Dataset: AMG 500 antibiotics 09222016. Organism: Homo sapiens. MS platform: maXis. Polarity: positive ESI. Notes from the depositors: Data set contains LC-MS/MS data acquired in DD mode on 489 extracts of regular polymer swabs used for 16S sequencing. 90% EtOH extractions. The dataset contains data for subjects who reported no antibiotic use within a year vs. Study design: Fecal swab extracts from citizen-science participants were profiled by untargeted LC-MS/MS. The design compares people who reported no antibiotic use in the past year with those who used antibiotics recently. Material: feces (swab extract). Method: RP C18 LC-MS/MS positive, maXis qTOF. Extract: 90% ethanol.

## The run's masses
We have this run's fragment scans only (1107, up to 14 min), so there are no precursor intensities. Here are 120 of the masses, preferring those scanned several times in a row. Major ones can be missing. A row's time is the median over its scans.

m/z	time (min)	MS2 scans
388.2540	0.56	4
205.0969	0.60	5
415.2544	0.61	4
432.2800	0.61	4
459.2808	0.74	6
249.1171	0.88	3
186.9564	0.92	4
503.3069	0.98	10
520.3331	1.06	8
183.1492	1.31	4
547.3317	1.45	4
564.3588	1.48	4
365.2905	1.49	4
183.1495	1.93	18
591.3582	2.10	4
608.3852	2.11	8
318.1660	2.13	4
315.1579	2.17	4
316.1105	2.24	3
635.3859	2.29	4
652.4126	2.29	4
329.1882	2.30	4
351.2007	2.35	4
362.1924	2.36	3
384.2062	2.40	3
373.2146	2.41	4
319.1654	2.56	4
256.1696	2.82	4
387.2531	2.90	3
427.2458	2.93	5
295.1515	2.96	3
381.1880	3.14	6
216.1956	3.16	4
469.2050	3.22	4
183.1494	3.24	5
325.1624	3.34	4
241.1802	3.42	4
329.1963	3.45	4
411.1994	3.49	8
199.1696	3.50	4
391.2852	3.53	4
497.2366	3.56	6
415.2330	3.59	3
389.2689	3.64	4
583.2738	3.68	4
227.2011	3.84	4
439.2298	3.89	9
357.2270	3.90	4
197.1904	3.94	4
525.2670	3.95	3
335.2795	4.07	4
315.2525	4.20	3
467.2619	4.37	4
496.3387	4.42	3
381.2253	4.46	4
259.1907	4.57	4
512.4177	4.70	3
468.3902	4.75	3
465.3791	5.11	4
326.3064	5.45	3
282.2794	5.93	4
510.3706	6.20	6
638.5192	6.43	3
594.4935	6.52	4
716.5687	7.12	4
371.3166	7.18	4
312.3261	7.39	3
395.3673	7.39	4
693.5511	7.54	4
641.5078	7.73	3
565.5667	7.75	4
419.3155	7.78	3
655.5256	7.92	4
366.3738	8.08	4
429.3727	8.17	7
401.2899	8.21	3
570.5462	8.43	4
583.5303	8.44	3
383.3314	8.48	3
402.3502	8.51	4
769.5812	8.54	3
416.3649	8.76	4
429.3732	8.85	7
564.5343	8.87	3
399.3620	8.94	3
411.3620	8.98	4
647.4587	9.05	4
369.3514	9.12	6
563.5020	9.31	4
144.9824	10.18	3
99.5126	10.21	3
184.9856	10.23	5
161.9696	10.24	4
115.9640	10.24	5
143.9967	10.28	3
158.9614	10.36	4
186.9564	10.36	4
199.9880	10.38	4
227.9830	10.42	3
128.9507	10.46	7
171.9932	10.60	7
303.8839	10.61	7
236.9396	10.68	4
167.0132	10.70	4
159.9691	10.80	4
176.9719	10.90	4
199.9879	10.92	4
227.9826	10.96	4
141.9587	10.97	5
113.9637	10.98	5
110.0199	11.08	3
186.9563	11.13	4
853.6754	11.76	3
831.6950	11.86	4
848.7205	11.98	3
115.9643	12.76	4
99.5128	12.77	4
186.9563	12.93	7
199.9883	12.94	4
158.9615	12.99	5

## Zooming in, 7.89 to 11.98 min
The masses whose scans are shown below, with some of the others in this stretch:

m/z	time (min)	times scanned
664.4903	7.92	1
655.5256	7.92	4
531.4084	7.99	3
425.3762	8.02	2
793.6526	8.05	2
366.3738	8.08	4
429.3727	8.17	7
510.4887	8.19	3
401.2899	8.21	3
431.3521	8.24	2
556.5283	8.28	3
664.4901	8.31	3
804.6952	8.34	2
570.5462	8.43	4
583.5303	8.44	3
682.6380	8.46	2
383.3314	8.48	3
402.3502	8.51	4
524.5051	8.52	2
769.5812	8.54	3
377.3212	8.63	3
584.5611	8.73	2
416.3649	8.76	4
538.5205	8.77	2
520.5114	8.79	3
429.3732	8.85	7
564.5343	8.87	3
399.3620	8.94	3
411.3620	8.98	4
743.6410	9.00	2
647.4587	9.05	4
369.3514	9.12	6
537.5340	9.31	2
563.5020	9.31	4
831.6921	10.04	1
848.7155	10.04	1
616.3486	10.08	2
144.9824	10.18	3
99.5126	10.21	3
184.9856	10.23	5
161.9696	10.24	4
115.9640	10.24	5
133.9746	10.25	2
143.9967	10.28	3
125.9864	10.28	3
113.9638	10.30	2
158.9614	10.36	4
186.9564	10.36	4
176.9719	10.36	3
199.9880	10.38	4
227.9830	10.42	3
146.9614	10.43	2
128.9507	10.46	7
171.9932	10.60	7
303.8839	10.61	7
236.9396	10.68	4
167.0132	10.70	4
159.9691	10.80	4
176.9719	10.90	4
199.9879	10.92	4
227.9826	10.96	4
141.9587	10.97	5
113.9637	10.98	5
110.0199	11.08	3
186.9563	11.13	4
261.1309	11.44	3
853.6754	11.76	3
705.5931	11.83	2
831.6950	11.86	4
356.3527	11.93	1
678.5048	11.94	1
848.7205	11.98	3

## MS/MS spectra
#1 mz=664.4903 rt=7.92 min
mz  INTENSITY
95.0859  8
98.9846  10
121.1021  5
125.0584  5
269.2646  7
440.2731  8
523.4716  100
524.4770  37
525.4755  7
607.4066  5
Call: Lipid: PE 30:0 (C35H70NO8P, [M+H]+).
Peaks: 523.4716 = C33H63O4+; 121.1021 = C9H13+; 98.9846 = H4O4P+; 95.0859 = C7H11+

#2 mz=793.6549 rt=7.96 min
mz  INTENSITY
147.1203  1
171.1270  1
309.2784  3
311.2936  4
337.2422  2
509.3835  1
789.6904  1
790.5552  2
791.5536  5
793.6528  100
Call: Formula: undetermined. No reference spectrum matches.

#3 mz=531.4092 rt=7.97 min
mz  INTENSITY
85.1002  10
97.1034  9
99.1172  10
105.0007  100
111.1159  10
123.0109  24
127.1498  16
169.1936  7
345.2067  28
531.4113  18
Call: Tentatively CCCCCCCCCCCCOC(=O)CCSCCC(=O)OCCCCCCC(O)CCCCC or a related isomer (C30H58O5S, [M+H]+). This scan alone may not settle the call. Confidence 0.69.
Peaks: 531.4113 = precursor; 123.0109 = C3H7O3S+; 111.1159 = C8H15+; 105.0007 = C3H5O2S+; 99.1172 = C7H15+; 85.1002 = C6H13+
Candidates for C30H58O5S [M+H]+, with the chance of each: CCCCCCCCCCCCOC(=O)CCSCCC(=O)OCCCCCCC(O)CCCCC: 0.19; Didodecyl 3,3'-sulphinylbispropionate, CCCCCCCCCCCCOC(=O)CC[S+]([O-])CCC(=O)OCCCCCCCCCCCC: 0.10; none of these: 0.71

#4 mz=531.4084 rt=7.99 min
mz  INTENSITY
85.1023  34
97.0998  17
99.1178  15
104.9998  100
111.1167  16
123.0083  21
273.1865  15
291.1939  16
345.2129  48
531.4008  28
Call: Tentatively CCCCCCCCCCCCOC(=O)CCSCCC(=O)OCCCCCCC(O)CCCCC or a related isomer (C30H58O5S, [M+H]+). This scan alone may not settle the call. Confidence 0.69.
Peaks: 291.1939 = C18H27O3+; 111.1167 = C8H15+; 104.9998 = C3H5O2S+
Candidates for C30H58O5S [M+H]+, with the chance of each: CCCCCCCCCCCCOC(=O)CCSCCC(=O)OCCCCCCC(O)CCCCC: 0.19; Didodecyl 3,3'-sulphinylbispropionate, CCCCCCCCCCCCOC(=O)CC[S+]([O-])CCC(=O)OCCCCCCCCCCCC: 0.10; none of these: 0.71

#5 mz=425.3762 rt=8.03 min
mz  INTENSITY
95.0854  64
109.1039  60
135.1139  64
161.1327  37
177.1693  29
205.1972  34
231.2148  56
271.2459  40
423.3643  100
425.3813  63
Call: Fragments with one fitting formula: 161.1327 C12H17+, 95.0854 C7H11+. Formula: undetermined. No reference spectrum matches.

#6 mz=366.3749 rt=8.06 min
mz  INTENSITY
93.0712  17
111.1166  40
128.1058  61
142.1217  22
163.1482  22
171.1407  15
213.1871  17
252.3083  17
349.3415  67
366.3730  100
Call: The ion is C24H48NO+. This scan alone may not settle the call.

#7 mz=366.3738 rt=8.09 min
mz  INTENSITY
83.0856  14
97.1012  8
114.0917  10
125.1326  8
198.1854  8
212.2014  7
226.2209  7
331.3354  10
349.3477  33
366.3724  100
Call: C24H48NO+; most likely C24H47NO as [M+H]+. No structure assigned. Confidence 0.95.
Peaks: 366.3724 = precursor; 349.3477 = C24H45O+; 331.3354 = C24H43+; 212.2014 = C13H26NO+; 198.1854 = C12H24NO+; 125.1326 = C9H17+; 114.0917 = C6H12NO+; 97.1012 = C7H13+; 83.0856 = C6H11+

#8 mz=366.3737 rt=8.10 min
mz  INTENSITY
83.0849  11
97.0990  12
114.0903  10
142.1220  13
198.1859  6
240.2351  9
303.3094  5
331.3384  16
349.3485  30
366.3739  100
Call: Best ion formula, uncertain: C24H48NO+.

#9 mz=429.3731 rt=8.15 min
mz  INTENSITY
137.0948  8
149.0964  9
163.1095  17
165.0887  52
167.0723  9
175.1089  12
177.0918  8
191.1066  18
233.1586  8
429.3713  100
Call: The ion is C29H49O2+.

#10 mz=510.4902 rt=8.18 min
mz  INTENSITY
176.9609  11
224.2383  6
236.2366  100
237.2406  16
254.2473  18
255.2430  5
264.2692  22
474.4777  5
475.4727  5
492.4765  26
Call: A weak lead: Cer 32:1;O2, C32H63NO3, [M+H]+. Confidence 0.62.
Peaks: 492.4765 = C32H62NO2+; 264.2692 = C18H34N+; 254.2473 = C16H32NO+; 236.2366 = C16H30N+; 224.2383 = C15H30N+

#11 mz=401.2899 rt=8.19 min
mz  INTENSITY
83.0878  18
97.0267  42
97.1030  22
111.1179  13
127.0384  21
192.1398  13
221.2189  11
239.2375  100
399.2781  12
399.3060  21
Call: Best ion formula, uncertain: C22H41O6+. Much of the strong signal is not assigned to this ion.

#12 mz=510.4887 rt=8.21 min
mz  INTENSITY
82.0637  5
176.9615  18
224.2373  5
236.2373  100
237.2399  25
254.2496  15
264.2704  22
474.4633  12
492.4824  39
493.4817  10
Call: The ion is C32H64NO3+. This scan alone may not settle the call.

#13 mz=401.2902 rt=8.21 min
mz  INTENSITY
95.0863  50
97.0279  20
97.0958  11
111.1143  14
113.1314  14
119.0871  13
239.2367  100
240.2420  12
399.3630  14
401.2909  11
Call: Best ion formula, uncertain: C22H41O6+. Confidence 0.79.
Peaks: 401.2909 = precursor; 239.2367 = C16H31O+; 113.1314 = C8H17+; 97.0279 = C5H5O2+; 95.0863 = C7H11+
Candidates, with the chance of each: 2-(2-hexadecanoyloxypropanoyloxy)propanoic acid, CCCCCCCCCCCCCCCC(=O)OC(C)C(=O)OC(C)C(=O)O as [M+H]+: 0.08; CCCCCCCCCCCCCCCC(=O)OCC1OC(O)C(O)C(O)C1O as [M+H-H2O]+: 0.05; CCCCCCCCCCCCCCCC(=O)OCC1CC(=O)C(O)(CO)O1 as [M+H]+ (in silico): 0.03; none of these: 0.84

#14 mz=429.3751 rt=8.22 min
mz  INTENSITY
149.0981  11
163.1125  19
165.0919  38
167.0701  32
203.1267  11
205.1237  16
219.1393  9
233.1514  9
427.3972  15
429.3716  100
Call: The ion is C29H49O2+. This scan alone may not settle the call.

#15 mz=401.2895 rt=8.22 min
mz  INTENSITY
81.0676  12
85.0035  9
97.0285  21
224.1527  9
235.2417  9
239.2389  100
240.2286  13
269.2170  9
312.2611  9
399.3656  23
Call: Best ion formula, uncertain: C22H41O6+. This scan alone may not settle the call.

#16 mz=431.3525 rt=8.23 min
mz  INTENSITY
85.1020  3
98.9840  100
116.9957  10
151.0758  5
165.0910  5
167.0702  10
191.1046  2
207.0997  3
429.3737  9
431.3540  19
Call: The ion is C28H47O3+. This scan alone may not settle the call. Much of the strong signal is not assigned to this ion.

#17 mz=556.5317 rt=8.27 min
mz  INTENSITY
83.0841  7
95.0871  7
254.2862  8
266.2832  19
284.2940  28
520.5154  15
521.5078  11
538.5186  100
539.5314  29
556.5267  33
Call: The ion is C34H70NO4+. This scan alone may not settle the call. Confidence 0.96.
Peaks: 556.5267 = precursor; 538.5186 = C34H68NO3+; 284.2940 = C18H38NO+; 266.2832 = C18H36N+

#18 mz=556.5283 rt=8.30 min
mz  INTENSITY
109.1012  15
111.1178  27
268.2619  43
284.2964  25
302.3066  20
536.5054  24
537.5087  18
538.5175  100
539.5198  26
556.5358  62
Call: Mass differences fit H2O to 538.5175. Fragments with one fitting formula: 109.1012 C8H13+. Formula: undetermined. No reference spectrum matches.

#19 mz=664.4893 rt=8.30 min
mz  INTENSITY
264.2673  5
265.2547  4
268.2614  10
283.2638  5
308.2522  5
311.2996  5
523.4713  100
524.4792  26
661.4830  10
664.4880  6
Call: Fragments are those of a phosphatidylethanolamine. Mass fits PE 30:0, C35H70NO8P, as [M+H]+.
Peaks: 664.4880 = precursor; 523.4713 = C33H63O4+; 283.2638 = C18H35O2+; 264.2673 = C18H34N+

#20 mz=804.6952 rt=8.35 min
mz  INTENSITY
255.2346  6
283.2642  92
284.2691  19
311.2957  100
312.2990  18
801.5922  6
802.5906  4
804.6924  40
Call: [M+NH4]+ of C46H90O9; probably CCCCCCCCCCCCCCCCCC(=O)OCCOCCOCCOCCOCCOCCOC(=O)CCCCCCCCCCCCCCC or a near isomer. Confidence 0.73.
Peaks: 804.6924 = precursor; 311.2957 = C20H39O2+; 283.2642 = C18H35O2+

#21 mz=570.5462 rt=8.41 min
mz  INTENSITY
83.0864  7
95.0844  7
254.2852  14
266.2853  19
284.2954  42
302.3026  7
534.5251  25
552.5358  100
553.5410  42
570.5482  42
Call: A weak lead: Cer 35:0;O3, C35H71NO4, [M+H]+. Confidence 0.51.
Peaks: 570.5482 = precursor; 552.5358 = C35H70NO3+; 534.5251 = C35H68NO2+; 284.2954 = C18H38NO+; 266.2853 = C18H36N+; 254.2852 = C17H36N+; 83.0864 = C6H11+

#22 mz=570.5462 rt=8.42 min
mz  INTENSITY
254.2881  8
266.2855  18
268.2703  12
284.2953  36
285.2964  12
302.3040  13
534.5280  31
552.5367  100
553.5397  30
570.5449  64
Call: A weak lead: Cer 35:0;O3, C35H71NO4, [M+H]+. Confidence 0.52.
Peaks: 570.5449 = precursor; 552.5367 = C35H70NO3+; 302.3040 = C18H40NO2+; 284.2953 = C18H38NO+

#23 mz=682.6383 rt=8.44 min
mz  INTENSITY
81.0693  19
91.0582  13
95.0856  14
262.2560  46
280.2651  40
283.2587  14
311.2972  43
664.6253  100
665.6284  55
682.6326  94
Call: C42H84NO5+; most likely C42H83NO5 as [M+H]+. No structure assigned. This scan alone may not settle the call. Confidence 0.85.
Peaks: 682.6326 = precursor; 664.6253 = C42H82NO4+; 95.0856 = C7H11+; 81.0693 = C6H9+

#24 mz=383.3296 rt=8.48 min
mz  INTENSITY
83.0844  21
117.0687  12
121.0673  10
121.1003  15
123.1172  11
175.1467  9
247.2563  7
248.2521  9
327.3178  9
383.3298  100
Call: Best ion formula, uncertain: C27H43O+. This scan alone may not settle the call.

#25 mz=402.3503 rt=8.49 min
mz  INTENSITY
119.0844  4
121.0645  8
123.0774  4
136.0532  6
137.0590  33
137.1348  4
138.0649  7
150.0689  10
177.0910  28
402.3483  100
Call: Formula: undetermined. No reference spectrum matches.

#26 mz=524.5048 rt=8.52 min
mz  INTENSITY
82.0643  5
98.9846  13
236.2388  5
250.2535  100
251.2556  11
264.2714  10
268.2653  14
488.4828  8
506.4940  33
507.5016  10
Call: C33H66NO3+; most likely C33H65NO3 as [M+H]+. No structure assigned. Confidence 0.94. Class: Sphingolipids.
Peaks: 506.4940 = C33H64NO2+; 488.4828 = C33H62NO+; 250.2535 = C17H32N+; 82.0643 = C5H8N+

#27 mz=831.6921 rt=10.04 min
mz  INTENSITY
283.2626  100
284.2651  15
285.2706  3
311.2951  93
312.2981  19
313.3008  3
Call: The ion is C48H95O10+. This ion alone may not settle the call. Confidence 0.93.
Peaks: 311.2951 = C20H39O2+; 283.2626 = C18H35O2+

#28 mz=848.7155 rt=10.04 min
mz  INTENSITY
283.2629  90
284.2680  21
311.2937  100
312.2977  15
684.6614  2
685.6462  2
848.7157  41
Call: Tentatively CCCCCCCCCCCCCCCCCC(=O)OCCOCCOCCOCCOCCOCCOCCOC(=O)CCCCCCCCCCCCCCC or a related isomer (C48H94O10, [M+NH4]+). Confidence 0.53. Class: Glycerolipids.
Peaks: 848.7157 = precursor; 311.2937 = C20H39O2+; 283.2629 = C18H35O2+
Candidates for C48H94O10 [M+NH4]+, with the chance of each: CCCCCCCCCCCCCCCCCC(=O)OCCOCCOCCOCCOCCOCCOCCOC(=O)CCCCCCCCCCCCCCC: 0.44; none of these: 0.56

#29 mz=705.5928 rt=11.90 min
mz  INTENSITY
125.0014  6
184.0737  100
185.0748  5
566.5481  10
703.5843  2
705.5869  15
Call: SM 34:0;O2, C39H81N2O6P, [M+H]+; sphingomyelin by its class-specific fragments.
Peaks: 566.5481 = C36H72NO3+; 184.0737 = C5H15NO4P+

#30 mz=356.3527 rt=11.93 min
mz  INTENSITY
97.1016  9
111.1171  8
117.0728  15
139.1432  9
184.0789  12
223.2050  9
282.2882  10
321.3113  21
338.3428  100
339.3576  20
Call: The ion is C22H46NO2+. Confidence 0.99.
Peaks: 338.3428 = C22H44NO+; 111.1171 = C8H15+; 97.1016 = C7H13+
Candidates for C22H45NO2 [M+H]+, with the chance of each: 6-(hexadecylamino)hexanoic acid, CCCCCCCCCCCCCCCCNCCCCCC(=O)O: 0.07; N-butyl-12-hydroxyoctadecanamide, CCCCCCC(O)CCCCCCCCCCC(=O)NCCCC: 0.03; none of these: 0.90

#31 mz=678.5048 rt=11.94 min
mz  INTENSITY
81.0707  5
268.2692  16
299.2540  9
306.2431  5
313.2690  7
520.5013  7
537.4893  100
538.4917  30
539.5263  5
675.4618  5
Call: [M+H]+ of PE 31:0, C36H72NO8P (rule-based lipid annotation).
Peaks: 537.4893 = C34H65O4+; 306.2431 = C19H32NO2+; 81.0707 = C6H9+

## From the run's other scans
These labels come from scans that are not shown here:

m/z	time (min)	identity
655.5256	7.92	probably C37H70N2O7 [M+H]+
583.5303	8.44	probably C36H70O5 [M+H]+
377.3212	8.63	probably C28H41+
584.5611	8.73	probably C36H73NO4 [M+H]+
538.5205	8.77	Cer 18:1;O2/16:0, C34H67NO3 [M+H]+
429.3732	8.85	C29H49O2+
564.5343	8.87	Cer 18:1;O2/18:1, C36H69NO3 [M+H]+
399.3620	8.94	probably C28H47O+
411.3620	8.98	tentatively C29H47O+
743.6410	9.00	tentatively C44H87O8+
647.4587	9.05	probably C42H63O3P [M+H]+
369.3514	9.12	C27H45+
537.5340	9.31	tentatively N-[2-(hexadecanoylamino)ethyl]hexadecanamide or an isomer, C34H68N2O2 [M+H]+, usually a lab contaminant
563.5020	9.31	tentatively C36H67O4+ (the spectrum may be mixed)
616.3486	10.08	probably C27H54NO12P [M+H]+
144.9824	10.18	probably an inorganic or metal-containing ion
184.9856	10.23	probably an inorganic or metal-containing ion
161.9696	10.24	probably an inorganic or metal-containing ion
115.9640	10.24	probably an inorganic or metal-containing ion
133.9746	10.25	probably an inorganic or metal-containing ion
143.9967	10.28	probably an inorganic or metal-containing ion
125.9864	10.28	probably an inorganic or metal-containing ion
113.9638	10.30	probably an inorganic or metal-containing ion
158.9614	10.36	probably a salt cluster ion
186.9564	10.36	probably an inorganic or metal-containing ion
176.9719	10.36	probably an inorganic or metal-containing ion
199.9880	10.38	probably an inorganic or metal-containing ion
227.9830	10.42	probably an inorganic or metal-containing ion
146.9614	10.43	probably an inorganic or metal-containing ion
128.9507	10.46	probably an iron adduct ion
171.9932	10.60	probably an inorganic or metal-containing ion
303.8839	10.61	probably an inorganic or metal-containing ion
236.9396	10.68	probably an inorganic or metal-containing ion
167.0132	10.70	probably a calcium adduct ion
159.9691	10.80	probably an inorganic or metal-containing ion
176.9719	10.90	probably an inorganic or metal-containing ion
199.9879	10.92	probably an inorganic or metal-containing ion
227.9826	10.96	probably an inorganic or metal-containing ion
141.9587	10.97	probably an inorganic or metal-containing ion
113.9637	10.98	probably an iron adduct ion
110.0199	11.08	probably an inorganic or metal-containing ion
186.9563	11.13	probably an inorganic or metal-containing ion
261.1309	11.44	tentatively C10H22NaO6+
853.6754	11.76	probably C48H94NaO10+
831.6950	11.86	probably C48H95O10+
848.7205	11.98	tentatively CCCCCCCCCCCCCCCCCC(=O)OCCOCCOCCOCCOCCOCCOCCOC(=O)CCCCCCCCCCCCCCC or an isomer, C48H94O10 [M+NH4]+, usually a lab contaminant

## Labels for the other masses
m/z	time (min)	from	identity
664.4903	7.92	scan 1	PE 30:0, C35H70NO8P [M+H]+
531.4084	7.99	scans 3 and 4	tentatively CCCCCCCCCCCCOC(=O)CCSCCC(=O)OCCCCCCC(O)CCCCC or an isomer, C30H58O5S [M+H]+, usually a lab contaminant
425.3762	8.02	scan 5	unlabelled
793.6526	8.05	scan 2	unlabelled
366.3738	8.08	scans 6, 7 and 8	probably C24H47NO [M+H]+
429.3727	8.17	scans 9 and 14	probably C29H49O2+
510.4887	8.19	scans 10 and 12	tentatively Cer 32:1;O2, C32H63NO3 [M+H]+
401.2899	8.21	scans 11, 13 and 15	tentatively C22H41O6+ (the spectrum may be mixed)
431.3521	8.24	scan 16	probably C28H47O3+ (the spectrum may be mixed)
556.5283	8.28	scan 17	probably C34H70NO4+
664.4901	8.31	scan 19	PE 30:0, C35H70NO8P [M+H]+
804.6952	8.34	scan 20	likely CCCCCCCCCCCCCCCCCC(=O)OCCOCCOCCOCCOCCOCCOC(=O)CCCCCCCCCCCCCCC or an isomer, C46H90O9 [M+NH4]+, usually a lab contaminant
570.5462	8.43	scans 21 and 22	tentatively Cer 35:0;O3, C35H71NO4 [M+H]+
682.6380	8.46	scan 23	probably C42H83NO5 [M+H]+
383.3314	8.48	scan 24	tentatively C27H43O+
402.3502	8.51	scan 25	unlabelled
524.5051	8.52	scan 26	probably C33H65NO3 [M+H]+
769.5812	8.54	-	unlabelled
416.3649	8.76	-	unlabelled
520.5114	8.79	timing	probably [M+H-H2O]+ of the molecule that gives 538.5205 (Cer 18:1;O2/16:0)
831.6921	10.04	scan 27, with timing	probably [M+H]+ of the molecule that gives 848.7155 (C48H94O10), usually a lab contaminant
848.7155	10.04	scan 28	tentatively CCCCCCCCCCCCCCCCCC(=O)OCCOCCOCCOCCOCCOCCOCCOC(=O)CCCCCCCCCCCCCCC or an isomer, C48H94O10 [M+NH4]+, usually a lab contaminant
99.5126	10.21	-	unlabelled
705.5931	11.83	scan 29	SM 34:0;O2, C39H81N2O6P [M+H]+
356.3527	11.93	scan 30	C22H46NO2+
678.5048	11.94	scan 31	PE 31:0, C36H72NO8P [M+H]+

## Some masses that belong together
- At 8.77 min, 2 masses probably come from one molecule, Cer 18:1;O2/16:0 (C34H67NO3): 538.5205 [M+H]+ and 520.5114 [M+H-H2O]+.
- At 10.04 min, 2 masses probably come from one molecule, tentatively CCCCCCCCCCCCCCCCCC(=O)OCCOCCOCCOCCOCCOCCOCCOC(=O)CCCCCCCCCCCCCCC or an isomer (C48H94O10), usually a lab contaminant: 848.7155 [M+NH4]+ and 831.6921 [M+H]+.